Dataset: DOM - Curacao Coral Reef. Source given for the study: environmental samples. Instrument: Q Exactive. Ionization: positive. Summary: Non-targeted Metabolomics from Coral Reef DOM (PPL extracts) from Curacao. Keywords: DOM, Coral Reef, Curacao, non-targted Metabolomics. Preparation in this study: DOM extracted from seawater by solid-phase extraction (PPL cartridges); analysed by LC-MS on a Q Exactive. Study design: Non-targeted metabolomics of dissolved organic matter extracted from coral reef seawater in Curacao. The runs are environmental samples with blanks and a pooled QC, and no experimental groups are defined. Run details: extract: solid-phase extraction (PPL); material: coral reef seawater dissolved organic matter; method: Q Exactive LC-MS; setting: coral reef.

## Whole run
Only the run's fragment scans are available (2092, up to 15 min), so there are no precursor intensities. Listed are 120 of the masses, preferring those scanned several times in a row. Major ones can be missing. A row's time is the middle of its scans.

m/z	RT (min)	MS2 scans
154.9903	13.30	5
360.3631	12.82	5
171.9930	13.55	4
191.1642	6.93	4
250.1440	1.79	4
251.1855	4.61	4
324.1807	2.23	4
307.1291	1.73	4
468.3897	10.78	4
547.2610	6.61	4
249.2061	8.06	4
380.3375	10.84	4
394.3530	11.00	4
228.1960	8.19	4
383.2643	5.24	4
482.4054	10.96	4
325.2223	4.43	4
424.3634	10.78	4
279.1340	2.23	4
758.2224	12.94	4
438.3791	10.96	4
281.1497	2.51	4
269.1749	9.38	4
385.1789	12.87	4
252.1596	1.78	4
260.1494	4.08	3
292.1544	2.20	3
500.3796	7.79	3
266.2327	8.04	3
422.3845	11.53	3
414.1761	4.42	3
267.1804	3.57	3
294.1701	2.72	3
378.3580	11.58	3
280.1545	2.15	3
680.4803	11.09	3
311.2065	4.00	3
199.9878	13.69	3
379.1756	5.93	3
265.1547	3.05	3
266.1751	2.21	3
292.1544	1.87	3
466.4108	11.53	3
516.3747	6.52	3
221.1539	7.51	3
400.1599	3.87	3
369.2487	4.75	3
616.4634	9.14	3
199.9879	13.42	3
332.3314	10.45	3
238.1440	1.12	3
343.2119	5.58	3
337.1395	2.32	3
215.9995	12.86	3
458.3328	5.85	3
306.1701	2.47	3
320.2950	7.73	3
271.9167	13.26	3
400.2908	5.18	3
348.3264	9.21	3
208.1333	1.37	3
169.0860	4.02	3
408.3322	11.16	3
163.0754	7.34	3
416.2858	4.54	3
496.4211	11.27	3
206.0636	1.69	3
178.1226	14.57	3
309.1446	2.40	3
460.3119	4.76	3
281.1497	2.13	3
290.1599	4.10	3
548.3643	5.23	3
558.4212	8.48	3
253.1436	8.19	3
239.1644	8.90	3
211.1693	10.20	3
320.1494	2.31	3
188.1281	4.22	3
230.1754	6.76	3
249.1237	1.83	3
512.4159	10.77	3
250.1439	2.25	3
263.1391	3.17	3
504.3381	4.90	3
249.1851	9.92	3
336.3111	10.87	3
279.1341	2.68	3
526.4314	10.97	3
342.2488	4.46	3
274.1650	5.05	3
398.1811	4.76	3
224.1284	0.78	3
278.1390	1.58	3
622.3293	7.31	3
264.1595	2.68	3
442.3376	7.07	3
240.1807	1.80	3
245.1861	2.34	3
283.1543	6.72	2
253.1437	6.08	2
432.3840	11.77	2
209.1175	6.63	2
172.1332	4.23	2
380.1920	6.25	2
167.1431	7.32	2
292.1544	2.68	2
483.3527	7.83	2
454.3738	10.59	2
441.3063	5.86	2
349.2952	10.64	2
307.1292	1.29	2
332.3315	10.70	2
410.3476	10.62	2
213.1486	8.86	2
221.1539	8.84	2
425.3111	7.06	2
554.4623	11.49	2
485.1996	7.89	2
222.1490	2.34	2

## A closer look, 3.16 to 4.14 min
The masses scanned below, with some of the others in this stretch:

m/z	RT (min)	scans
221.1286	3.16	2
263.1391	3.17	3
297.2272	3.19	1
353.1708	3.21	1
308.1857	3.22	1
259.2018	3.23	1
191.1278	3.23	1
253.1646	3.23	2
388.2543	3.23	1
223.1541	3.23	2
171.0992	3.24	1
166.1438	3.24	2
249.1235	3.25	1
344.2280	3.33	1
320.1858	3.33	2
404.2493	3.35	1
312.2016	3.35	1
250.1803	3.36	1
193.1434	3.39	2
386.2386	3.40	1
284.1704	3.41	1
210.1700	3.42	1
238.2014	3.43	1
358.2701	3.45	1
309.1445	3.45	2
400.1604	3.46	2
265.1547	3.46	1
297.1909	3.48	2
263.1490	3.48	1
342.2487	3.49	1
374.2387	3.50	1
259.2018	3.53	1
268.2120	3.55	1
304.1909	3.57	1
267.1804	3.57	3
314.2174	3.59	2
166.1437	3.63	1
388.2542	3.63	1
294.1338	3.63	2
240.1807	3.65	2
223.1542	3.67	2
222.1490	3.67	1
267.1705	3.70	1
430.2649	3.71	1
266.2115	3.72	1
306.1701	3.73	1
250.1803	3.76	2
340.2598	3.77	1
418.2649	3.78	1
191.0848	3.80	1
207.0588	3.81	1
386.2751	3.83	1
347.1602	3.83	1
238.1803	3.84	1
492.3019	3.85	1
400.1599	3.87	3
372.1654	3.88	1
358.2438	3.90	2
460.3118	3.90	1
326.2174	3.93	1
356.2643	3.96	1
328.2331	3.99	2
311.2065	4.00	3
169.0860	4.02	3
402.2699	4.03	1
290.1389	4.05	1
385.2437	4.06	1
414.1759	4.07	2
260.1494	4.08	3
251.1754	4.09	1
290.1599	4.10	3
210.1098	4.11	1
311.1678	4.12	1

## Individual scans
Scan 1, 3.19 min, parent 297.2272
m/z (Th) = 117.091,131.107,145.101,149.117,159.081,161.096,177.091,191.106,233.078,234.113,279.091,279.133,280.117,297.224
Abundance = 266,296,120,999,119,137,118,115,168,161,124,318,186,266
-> Ion formula C14H33O6+; adduct and structure open.

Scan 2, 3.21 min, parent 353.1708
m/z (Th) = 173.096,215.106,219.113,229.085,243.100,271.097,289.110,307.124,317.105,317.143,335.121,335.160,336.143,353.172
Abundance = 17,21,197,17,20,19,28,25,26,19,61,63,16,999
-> Neutral losses: H2O to 335.160. No confident formula. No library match.

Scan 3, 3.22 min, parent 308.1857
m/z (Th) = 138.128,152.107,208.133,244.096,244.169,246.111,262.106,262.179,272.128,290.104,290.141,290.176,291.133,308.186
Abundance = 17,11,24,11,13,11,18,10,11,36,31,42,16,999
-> Ion formula C17H26NO4+; adduct and structure open.

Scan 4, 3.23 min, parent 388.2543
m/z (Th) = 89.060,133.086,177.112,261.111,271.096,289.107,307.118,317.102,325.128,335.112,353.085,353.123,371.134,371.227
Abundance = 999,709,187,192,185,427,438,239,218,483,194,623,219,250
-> [M+NH4]+ of C16H34O9; best candidate, uncertain: Octaethylene glycol, OCCOCCOCCOCCOCCOCCOCCOCCO. Much of the strong signal is not assigned to this ion.

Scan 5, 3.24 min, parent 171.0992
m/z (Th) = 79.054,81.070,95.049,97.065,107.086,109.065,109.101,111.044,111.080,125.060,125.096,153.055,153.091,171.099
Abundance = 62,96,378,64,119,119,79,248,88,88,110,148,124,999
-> Ion formula C7H16NaO3+; adduct and structure open. This ion alone may not settle the call.

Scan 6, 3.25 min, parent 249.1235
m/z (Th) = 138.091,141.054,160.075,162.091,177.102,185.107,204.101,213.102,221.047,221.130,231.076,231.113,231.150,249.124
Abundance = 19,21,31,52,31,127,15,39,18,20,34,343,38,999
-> Tentatively CC(NCCc1c[nH]c2ccc(O)cc12)C(=O)O or a related isomer (C13H16N2O3, [M+H]+).
Candidates for C13H16N2O3 [M+H]+, with the chance of each:
  CC(NCCc1c[nH]c2ccc(O)cc12)C(=O)O 50%
  CC(O)C(=O)NCCc1c[nH]c2ccc(O)cc12 (in silico) 3%
  O=C(O)C(Cc1c[nH]c2ccccc12)NCCO (in silico) 3%
  not listed 44%
Peak assignments:
  249.124 C13H17N2O3+ (precursor)
  231.113 C13H15N2O2+ loss of H2O
  213.102 C13H13N2O+ loss of 2 H2O
  204.101 C12H14NO2+ loss of CH3NO
  185.107 C12H13N2+ loss of CH2O2 + H2O
  177.102 C10H13N2O+ loss of C3H4O2
  162.091 C10H12NO+ loss of C3H5NO2
  160.075 C10H10NO+ loss of C3H7NO2
  141.054 C7H9O3+
  138.091 C8H12NO+

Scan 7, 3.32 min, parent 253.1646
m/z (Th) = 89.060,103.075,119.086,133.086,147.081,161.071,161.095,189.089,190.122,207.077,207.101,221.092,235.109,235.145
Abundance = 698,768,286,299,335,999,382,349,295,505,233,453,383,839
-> By mass alone: 133.086 C6H13O3+, 103.075 C5H11O2+, 89.060 C4H9O2+. Possible markers: 133.086 (polyethylene glycol unit), 89.060 (polyethylene glycol unit). No confident formula. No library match.

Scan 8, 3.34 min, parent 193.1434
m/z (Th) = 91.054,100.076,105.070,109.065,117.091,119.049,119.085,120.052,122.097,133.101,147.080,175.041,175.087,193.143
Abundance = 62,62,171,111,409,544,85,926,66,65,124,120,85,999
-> Ion formula C9H21O4+; adduct and structure open. This scan alone may not settle the call.

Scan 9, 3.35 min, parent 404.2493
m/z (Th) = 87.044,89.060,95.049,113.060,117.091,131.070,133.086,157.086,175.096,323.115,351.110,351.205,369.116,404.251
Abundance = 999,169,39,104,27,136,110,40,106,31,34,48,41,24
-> Ion formula probably C16H38NO10+. This ion alone may not settle the call.
Peak assignments:
  404.251 C16H38NO10+ (precursor)
  175.096 C8H15O4+
  157.086 C8H13O3+
  133.086 C6H13O3+
  131.070 C6H11O3+
  113.060 C6H9O2+
  89.060 C4H9O2+
  87.044 C4H7O2+

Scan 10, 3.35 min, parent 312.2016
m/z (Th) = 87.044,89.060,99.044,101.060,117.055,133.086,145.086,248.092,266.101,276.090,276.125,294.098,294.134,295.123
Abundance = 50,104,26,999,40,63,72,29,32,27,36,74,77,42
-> Tentatively CCOC(=O)CCOCCOCCOCCOCCO or a related isomer (C13H26O7, [M+NH4]+).
Candidates for C13H26O7 [M+NH4]+, with the chance of each:
  CCOC(=O)CCOCCOCCOCCOCCO 33%
  not listed 67%
Peak assignments:
  145.086 C7H13O3+
  133.086 C6H13O3+
  117.055 C5H9O3+
  101.060 C5H9O2+
  89.060 C4H9O2+
  87.044 C4H7O2+

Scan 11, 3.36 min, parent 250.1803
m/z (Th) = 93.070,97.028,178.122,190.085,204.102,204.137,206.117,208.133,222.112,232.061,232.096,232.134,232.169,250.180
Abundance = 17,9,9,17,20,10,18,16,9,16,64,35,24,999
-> Ion formula probably C15H24NO2+.

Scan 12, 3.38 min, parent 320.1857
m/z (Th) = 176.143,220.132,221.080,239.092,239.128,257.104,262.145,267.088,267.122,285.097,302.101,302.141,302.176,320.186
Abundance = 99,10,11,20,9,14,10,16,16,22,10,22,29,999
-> Ion formula probably C18H26NO4+.
Peak assignments:
  320.186 C18H26NO4+ (precursor)
  302.176 C18H24NO3+ loss of H2O
  239.128 C13H19O4+ loss of C5H7N
  221.080 C12H13O4+ loss of C6H13N
  220.132 C13H18NO2+
  176.143 C12H18N+

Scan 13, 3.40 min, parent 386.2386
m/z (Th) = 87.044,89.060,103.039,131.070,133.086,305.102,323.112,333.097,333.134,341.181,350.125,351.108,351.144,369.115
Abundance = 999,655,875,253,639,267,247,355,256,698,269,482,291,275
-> C16H36NO9+; most likely C16H32O9 as [M+NH4]+. No structure assigned. This scan alone may not settle the call.
Peak assignments:
  341.181 C14H29O9+ loss of C2H7N
  133.086 C6H13O3+
  131.070 C6H11O3+
  103.039 C4H7O3+
  89.060 C4H9O2+
  87.044 C4H7O2+

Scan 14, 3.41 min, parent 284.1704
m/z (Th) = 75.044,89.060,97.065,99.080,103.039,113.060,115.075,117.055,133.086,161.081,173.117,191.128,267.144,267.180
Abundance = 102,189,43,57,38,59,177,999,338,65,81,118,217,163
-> [M+NH4]+ of C11H22O7; best candidate, uncertain: COC(=O)COCCOCCOCCOCCO.
Candidates for C11H22O7 [M+NH4]+, with the chance of each:
  COC(=O)COCCOCCOCCOCCO 66%
  not listed 34%
Peak assignments:
  267.144 C11H23O7+ loss of NH3
  191.128 C9H19O4+ loss of C2H7NO3
  173.117 C9H17O3+
  133.086 C6H13O3+
  117.055 C5H9O3+
  115.075 C6H11O2+
  113.060 C6H9O2+
  99.080 C6H11O+
  97.065 C6H9O+
  89.060 C4H9O2+
  75.044 C3H7O2+

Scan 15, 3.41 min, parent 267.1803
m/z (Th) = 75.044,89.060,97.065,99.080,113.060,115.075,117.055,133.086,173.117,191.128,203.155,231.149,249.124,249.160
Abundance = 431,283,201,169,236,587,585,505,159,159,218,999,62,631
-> C12H27O6+; most likely C12H26O6 as [M+H]+. No structure assigned.
Peak assignments:
  191.128 C9H19O4+ loss of C3H8O2
  173.117 C9H17O3+
  133.086 C6H13O3+
  117.055 C5H9O3+
  115.075 C6H11O2+
  113.060 C6H9O2+
  99.080 C6H11O+
  97.065 C6H9O+
  89.060 C4H9O2+
  75.044 C3H7O2+

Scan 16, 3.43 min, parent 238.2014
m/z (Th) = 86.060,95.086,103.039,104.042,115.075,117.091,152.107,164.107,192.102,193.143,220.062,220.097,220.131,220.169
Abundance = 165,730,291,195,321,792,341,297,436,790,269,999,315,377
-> Ion formula probably C11H28NO4+. This scan alone may not settle the call.

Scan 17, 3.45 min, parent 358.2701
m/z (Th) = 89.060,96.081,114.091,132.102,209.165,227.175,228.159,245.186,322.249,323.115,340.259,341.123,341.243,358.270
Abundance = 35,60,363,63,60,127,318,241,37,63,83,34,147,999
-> [M+H]+ of C18H35N3O4; best candidate, uncertain: 6-[6-(6-aminohexanoylamino)hexanoylamino]hexanoic acid, NCCCCCC(=O)NCCCCCC(=O)NCCCCCC(=O)O.
Candidates for C18H35N3O4 [M+H]+, with the chance of each:
  6-[6-(6-aminohexanoylamino)hexanoylamino]hexanoic acid, NCCCCCC(=O)NCCCCCC(=O)NCCCCCC(=O)O 67%
  not listed 33%
Peak assignments:
  358.270 C18H36N3O4+ (precursor)
  341.243 C18H33N2O4+ loss of NH3
  340.259 C18H34N3O3+ loss of H2O
  322.249 C18H32N3O2+ loss of 2 H2O
  245.186 C12H25N2O3+
  228.159 C12H22NO3+
  227.175 C12H23N2O2+
  209.165 C12H21N2O+
  132.102 C6H14NO2+
  114.091 C6H12NO+
  96.081 C6H10N+

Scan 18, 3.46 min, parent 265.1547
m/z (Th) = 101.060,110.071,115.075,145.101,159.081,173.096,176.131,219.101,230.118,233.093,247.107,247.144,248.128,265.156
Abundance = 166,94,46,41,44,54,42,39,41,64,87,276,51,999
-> Ion formula probably C14H21N2O3+.
Peak assignments:
  265.156 C14H21N2O3+ (precursor)
  248.128 C14H18NO3+ loss of NH3
  247.144 C14H19N2O2+ loss of H2O
  230.118 C14H16NO2+ loss of H2O + NH3
  219.101 C13H15O3+ loss of CH6N2
  176.131 C11H16N2+•
  173.096 C12H13O+ loss of C2H8N2O2
  159.081 C11H11O+
  145.101 C11H13+
  115.075 C6H11O2+
  101.060 C5H9O2+

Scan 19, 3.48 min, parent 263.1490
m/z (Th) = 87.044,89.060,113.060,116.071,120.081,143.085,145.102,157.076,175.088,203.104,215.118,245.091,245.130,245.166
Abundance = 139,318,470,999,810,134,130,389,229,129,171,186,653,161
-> By mass alone: 157.076 C10H9N2+, 120.081 C8H10N+, 116.071 C5H10NO2+, 113.060 C6H9O2+, 89.060 C4H9O2+, 87.044 C4H7O2+. Possible markers: 120.081 (phenylalanine immonium), 89.060 (polyethylene glycol unit). No confident formula. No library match.

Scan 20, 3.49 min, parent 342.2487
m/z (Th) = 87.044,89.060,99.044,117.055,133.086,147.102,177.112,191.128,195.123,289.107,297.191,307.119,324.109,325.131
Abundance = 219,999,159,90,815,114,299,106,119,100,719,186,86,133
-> C15H36NO7+; most likely C15H32O7 as [M+NH4]+. No structure assigned.
Peak assignments:
  297.191 C13H29O7+ loss of C2H7N
  195.123 C8H19O5+
  177.112 C8H17O4+
  147.102 C7H15O3+
  133.086 C6H13O3+
  117.055 C5H9O3+
  99.044 C5H7O2+
  89.060 C4H9O2+
  87.044 C4H7O2+

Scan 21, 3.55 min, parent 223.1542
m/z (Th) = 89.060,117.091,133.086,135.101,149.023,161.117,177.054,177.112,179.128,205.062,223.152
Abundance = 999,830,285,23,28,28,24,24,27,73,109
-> [M+H]+ of C10H22O5; best candidate, uncertain: 3,6,9,12-Tetraoxatetradecan-1-ol, CCOCCOCCOCCOCCO. Class: Organooxygen compounds.
Candidates for C10H22O5 [M+H]+, with the chance of each:
  3,6,9,12-Tetraoxatetradecan-1-ol, CCOCCOCCOCCOCCO 57%
  not listed 43%
Peak assignments:
  223.152 C10H23O5+ (precursor)
  133.086 C6H13O3+ loss of C4H10O2
  117.091 C6H13O2+
  89.060 C4H9O2+

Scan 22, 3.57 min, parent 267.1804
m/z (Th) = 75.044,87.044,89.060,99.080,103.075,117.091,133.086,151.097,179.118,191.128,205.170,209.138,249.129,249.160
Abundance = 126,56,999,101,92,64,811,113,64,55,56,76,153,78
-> Formula candidates: C12H27O6+ 0.60. The first would be C12H26O6 as [M+H]+. Assuming C12H27O6+: peaks explained: 209.138 C9H21O5+, 191.128 C9H19O4+, 151.097 C6H15O4+, 133.086 C6H13O3+, 117.091 C6H13O2+, 103.075 C5H11O2+, 99.080 C6H11O+, 89.060 C4H9O2+, 87.044 C4H7O2+, 75.044 C3H7O2+. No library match. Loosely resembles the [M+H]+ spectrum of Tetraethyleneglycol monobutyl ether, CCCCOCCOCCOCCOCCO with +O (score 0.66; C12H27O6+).

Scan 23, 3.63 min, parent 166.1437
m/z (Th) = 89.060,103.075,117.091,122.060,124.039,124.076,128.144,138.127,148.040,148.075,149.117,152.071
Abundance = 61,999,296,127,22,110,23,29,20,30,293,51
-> Ion formula probably C7H20NO3+. This spectrum alone may not be enough to confirm it.
Peak assignments:
  149.117 C7H17O3+ loss of NH3
  117.091 C6H13O2+
  103.075 C5H11O2+
  89.060 C4H9O2+

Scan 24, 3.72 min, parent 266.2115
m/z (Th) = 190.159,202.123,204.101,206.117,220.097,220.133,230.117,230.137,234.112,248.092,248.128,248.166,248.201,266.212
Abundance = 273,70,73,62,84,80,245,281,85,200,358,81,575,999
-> Ion formula C16H28NO2+; adduct and structure open.

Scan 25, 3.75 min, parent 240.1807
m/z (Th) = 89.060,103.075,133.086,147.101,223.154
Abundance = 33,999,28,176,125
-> This mass peaks at the same time as that of scan 21, and the two masses fit one molecule, C10H22O5, as [M+H]+ there and [M+NH4]+ here. Going by this scan only: C10H22O5, seen as [M+NH4]+; assigned to Tetraglyme, COCCOCCOCCOCCOC. Class: Organooxygen compounds.
Candidates for C10H22O5 [M+NH4]+, with the chance of each:
  Tetraglyme, COCCOCCOCCOCCOC 97%
  not listed 3%
Peak assignments:
  223.154 C10H23O5+ loss of NH3
  147.101 C7H15O3+ (piece *CCOCCOCCOC)
  103.075 C5H11O2+ (piece *CCOCCOC)

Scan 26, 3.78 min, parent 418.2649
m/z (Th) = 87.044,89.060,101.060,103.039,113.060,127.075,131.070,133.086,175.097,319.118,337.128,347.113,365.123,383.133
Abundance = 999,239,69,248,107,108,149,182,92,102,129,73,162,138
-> Tentatively COC(O)COCCOCCOCCOCCOCCOCCOCCO or a related isomer (C17H36O10, [M+NH4]+).
Candidates for C17H36O10 [M+NH4]+, with the chance of each:
  COC(O)COCCOCCOCCOCCOCCOCCOCCO 27%
  not listed 73%
Peak assignments:
  175.097 C8H15O4+
  133.086 C6H13O3+
  131.070 C6H11O3+
  127.075 C7H11O2+
  113.060 C6H9O2+
  103.039 C4H7O3+
  101.060 C5H9O2+
  89.060 C4H9O2+
  87.044 C4H7O2+

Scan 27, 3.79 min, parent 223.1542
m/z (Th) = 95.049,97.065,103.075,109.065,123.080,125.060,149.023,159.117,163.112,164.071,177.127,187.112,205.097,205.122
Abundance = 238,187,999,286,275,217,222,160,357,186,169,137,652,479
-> Comes out with scan 25, and together they fit one molecule, C10H22O5, as [M+NH4]+ there and [M+H]+ here. Tentatively Tetraglyme, COCCOCCOCCOCCOC or a related isomer (C10H22O5, [M+H]+).

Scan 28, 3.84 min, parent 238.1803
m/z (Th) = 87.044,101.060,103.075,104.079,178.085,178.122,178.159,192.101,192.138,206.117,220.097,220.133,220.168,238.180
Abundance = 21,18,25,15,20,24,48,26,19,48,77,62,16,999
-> Ion formula probably C14H24NO2+.

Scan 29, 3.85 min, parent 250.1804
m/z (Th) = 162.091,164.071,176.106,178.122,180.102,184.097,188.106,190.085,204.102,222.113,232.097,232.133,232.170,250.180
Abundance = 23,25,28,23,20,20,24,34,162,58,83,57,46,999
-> Ion formula probably C15H24NO2+.

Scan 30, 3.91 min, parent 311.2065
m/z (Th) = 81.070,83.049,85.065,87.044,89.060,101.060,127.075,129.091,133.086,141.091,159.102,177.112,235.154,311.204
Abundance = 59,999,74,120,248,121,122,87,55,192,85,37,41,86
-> Ion formula C14H31O7+; adduct and structure open. This scan alone may not settle the call.
Peak assignments:
  311.204 C14H31O7+ (precursor)
  235.154 C11H23O5+ loss of C3H8O2
  159.102 C8H15O3+
  141.091 C8H13O2+
  133.086 C6H13O3+
  129.091 C7H13O2+
  127.075 C7H11O2+
  101.060 C5H9O2+
  89.060 C4H9O2+
  87.044 C4H7O2+
  85.065 C5H9O+
  83.049 C5H7O+
  81.070 C6H9+

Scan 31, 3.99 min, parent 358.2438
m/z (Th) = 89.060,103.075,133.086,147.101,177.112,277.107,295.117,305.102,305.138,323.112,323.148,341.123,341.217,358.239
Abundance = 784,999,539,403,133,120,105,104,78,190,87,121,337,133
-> Tentatively COCCOCCOCCOCCOCCOCCOCCO or a related isomer (C15H32O8, [M+NH4]+). Class: Organooxygen compounds.
Candidates for C15H32O8 [M+NH4]+, with the chance of each:
  COCCOCCOCCOCCOCCOCCOCCO 40%
  not listed 60%
Peak assignments:
  341.217 C15H33O8+ loss of NH3
  177.112 C8H17O4+
  147.101 C7H15O3+
  133.086 C6H13O3+
  103.075 C5H11O2+
  89.060 C4H9O2+

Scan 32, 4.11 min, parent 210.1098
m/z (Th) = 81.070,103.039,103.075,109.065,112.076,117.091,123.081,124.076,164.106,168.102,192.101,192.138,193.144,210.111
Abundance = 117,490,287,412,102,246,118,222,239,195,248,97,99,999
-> C9H17NNaO3+; most likely C9H17NO3 as [M+Na]+. No structure assigned. This ion alone may not settle the call.
Peak assignments:
  210.111 C9H17NNaO3+ (precursor)
  168.102 C9H14NO2+
  124.076 C7H10NO+
  123.081 C8H11O+
  117.091 C6H13O2+ loss of C3H4NNaO
  112.076 C6H10NO+ loss of C3H7NaO2
  109.065 C7H9O+
  103.075 C5H11O2+
  103.039 C4H7O3+
  81.070 C6H9+

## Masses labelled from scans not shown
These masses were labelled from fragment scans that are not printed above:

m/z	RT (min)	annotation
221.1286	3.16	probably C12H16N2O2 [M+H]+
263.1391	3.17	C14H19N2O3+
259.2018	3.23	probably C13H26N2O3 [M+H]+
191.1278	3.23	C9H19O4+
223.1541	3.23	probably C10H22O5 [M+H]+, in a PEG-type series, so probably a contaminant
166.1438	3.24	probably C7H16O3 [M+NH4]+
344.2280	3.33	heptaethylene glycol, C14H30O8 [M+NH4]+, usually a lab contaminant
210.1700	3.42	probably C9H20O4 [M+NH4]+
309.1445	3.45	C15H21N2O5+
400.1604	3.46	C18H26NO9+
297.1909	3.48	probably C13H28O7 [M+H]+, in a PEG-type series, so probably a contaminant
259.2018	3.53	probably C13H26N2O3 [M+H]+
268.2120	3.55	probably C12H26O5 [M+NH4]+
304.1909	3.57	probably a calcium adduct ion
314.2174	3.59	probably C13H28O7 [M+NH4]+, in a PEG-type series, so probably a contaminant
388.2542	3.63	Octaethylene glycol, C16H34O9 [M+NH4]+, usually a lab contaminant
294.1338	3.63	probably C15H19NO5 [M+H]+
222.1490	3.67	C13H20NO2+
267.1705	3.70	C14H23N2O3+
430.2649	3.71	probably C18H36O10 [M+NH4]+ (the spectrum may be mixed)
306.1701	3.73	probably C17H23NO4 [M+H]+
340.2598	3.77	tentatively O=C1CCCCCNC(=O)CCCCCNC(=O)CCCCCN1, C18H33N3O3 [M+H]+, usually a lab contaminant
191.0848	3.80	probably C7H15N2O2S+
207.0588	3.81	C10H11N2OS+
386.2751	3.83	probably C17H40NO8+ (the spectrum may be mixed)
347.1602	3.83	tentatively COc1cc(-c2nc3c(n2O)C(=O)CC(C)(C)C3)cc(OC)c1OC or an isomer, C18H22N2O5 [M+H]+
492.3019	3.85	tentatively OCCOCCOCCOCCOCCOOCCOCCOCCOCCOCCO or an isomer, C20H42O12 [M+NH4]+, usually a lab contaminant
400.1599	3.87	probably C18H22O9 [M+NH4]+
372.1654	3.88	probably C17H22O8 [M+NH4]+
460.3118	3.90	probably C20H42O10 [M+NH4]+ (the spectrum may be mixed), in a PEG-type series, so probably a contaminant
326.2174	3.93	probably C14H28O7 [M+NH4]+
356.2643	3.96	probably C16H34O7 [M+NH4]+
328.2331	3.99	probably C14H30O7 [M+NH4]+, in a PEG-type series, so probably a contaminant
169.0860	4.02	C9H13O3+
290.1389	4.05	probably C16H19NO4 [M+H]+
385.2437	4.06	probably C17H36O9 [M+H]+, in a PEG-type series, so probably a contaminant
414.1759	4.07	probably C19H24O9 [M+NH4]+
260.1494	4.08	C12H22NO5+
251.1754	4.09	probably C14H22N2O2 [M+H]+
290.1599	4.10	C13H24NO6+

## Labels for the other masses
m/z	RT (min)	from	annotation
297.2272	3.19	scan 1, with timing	probably [2M+H]+ of the molecule that gives 166.1438 (C7H16O3)
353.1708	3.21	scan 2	unlabelled
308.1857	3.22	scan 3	probably C17H26NO4+
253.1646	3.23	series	likely an ethoxylated polymer, one of a series 44.026 Da apart in neutral mass
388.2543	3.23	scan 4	tentatively Octaethylene glycol, C16H34O9 [M+NH4]+ (the spectrum may be mixed), usually a lab contaminant
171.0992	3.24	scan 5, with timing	probably [M+Na]+ of the molecule that gives 166.1438 (C7H16O3)
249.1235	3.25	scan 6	tentatively CC(NCCc1c[nH]c2ccc(O)cc12)C(=O)O or an isomer, C13H16N2O3 [M+H]+
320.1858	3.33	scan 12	tentatively C18H26NO4+
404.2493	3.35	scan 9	tentatively C16H38NO10+, in a PEG-type series, so probably a contaminant
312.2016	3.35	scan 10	tentatively CCOC(=O)CCOCCOCCOCCOCCO or an isomer, C13H26O7 [M+NH4]+, usually a lab contaminant
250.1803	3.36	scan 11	tentatively C15H24NO2+
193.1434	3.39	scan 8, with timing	probably [M+H]+ of the molecule that gives 210.1700 (C9H20O4)
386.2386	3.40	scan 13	probably C16H32O9 [M+NH4]+
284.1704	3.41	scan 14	tentatively COC(=O)COCCOCCOCCOCCO, C11H22O7 [M+NH4]+, usually a lab contaminant
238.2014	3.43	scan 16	tentatively C11H28NO4+
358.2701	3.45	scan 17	tentatively 6-[6-(6-aminohexanoylamino)hexanoylamino]hexanoic acid, C18H35N3O4 [M+H]+, usually a lab contaminant
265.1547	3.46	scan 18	tentatively C14H21N2O3+
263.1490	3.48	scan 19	unlabelled
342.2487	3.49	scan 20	probably C15H32O7 [M+NH4]+
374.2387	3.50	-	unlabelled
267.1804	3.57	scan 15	probably C12H26O6 [M+H]+, in a PEG-type series, so probably a contaminant
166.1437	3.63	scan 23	tentatively C7H20NO3+
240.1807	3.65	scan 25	Tetraglyme, C10H22O5 [M+NH4]+, usually a lab contaminant
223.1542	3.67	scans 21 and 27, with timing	tentatively 3,6,9,12-Tetraoxatetradecan-1-ol, C10H22O5 [M+H]+, usually a lab contaminant, though it may just be [M+H]+ of the molecule that gives 240.1807 (Tetraglyme), usually a lab contaminant
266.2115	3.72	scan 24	probably C16H28NO2+
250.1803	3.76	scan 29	tentatively C15H24NO2+
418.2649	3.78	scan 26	tentatively COC(O)COCCOCCOCCOCCOCCOCCOCCO or an isomer, C17H36O10 [M+NH4]+, usually a lab contaminant
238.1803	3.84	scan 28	tentatively C14H24NO2+
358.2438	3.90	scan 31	tentatively COCCOCCOCCOCCOCCOCCOCCO or an isomer, C15H32O8 [M+NH4]+, usually a lab contaminant
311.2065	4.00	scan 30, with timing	probably [M+H]+ of the molecule that gives 328.2331 (C14H30O7), in a PEG-type series, so probably a contaminant
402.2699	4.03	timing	probably [M+NH4]+ of the molecule that gives 385.2437 (C17H36O9), in a PEG-type series, so probably a contaminant
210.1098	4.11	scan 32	probably C9H17NO3 [M+Na]+
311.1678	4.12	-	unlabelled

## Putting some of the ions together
- At 3.24 min, 3 masses probably come from one molecule, C7H16O3: 166.1438 [M+NH4]+, 171.0992 [M+Na]+ and 297.2272 [2M+H]+.
- At 3.42 min, 2 masses probably come from one molecule, C9H20O4: 210.1700 [M+NH4]+ and 193.1434 [M+H]+.
- At 3.99 min, 2 masses probably come from one molecule, C14H30O7, in a PEG-type series, so probably a contaminant: 328.2331 [M+NH4]+ and 311.2065 [M+H]+.
- At 4.06 min, 2 masses probably come from one molecule, C17H36O9, in a PEG-type series, so probably a contaminant: 385.2437 [M+H]+ and 402.2699 [M+NH4]+.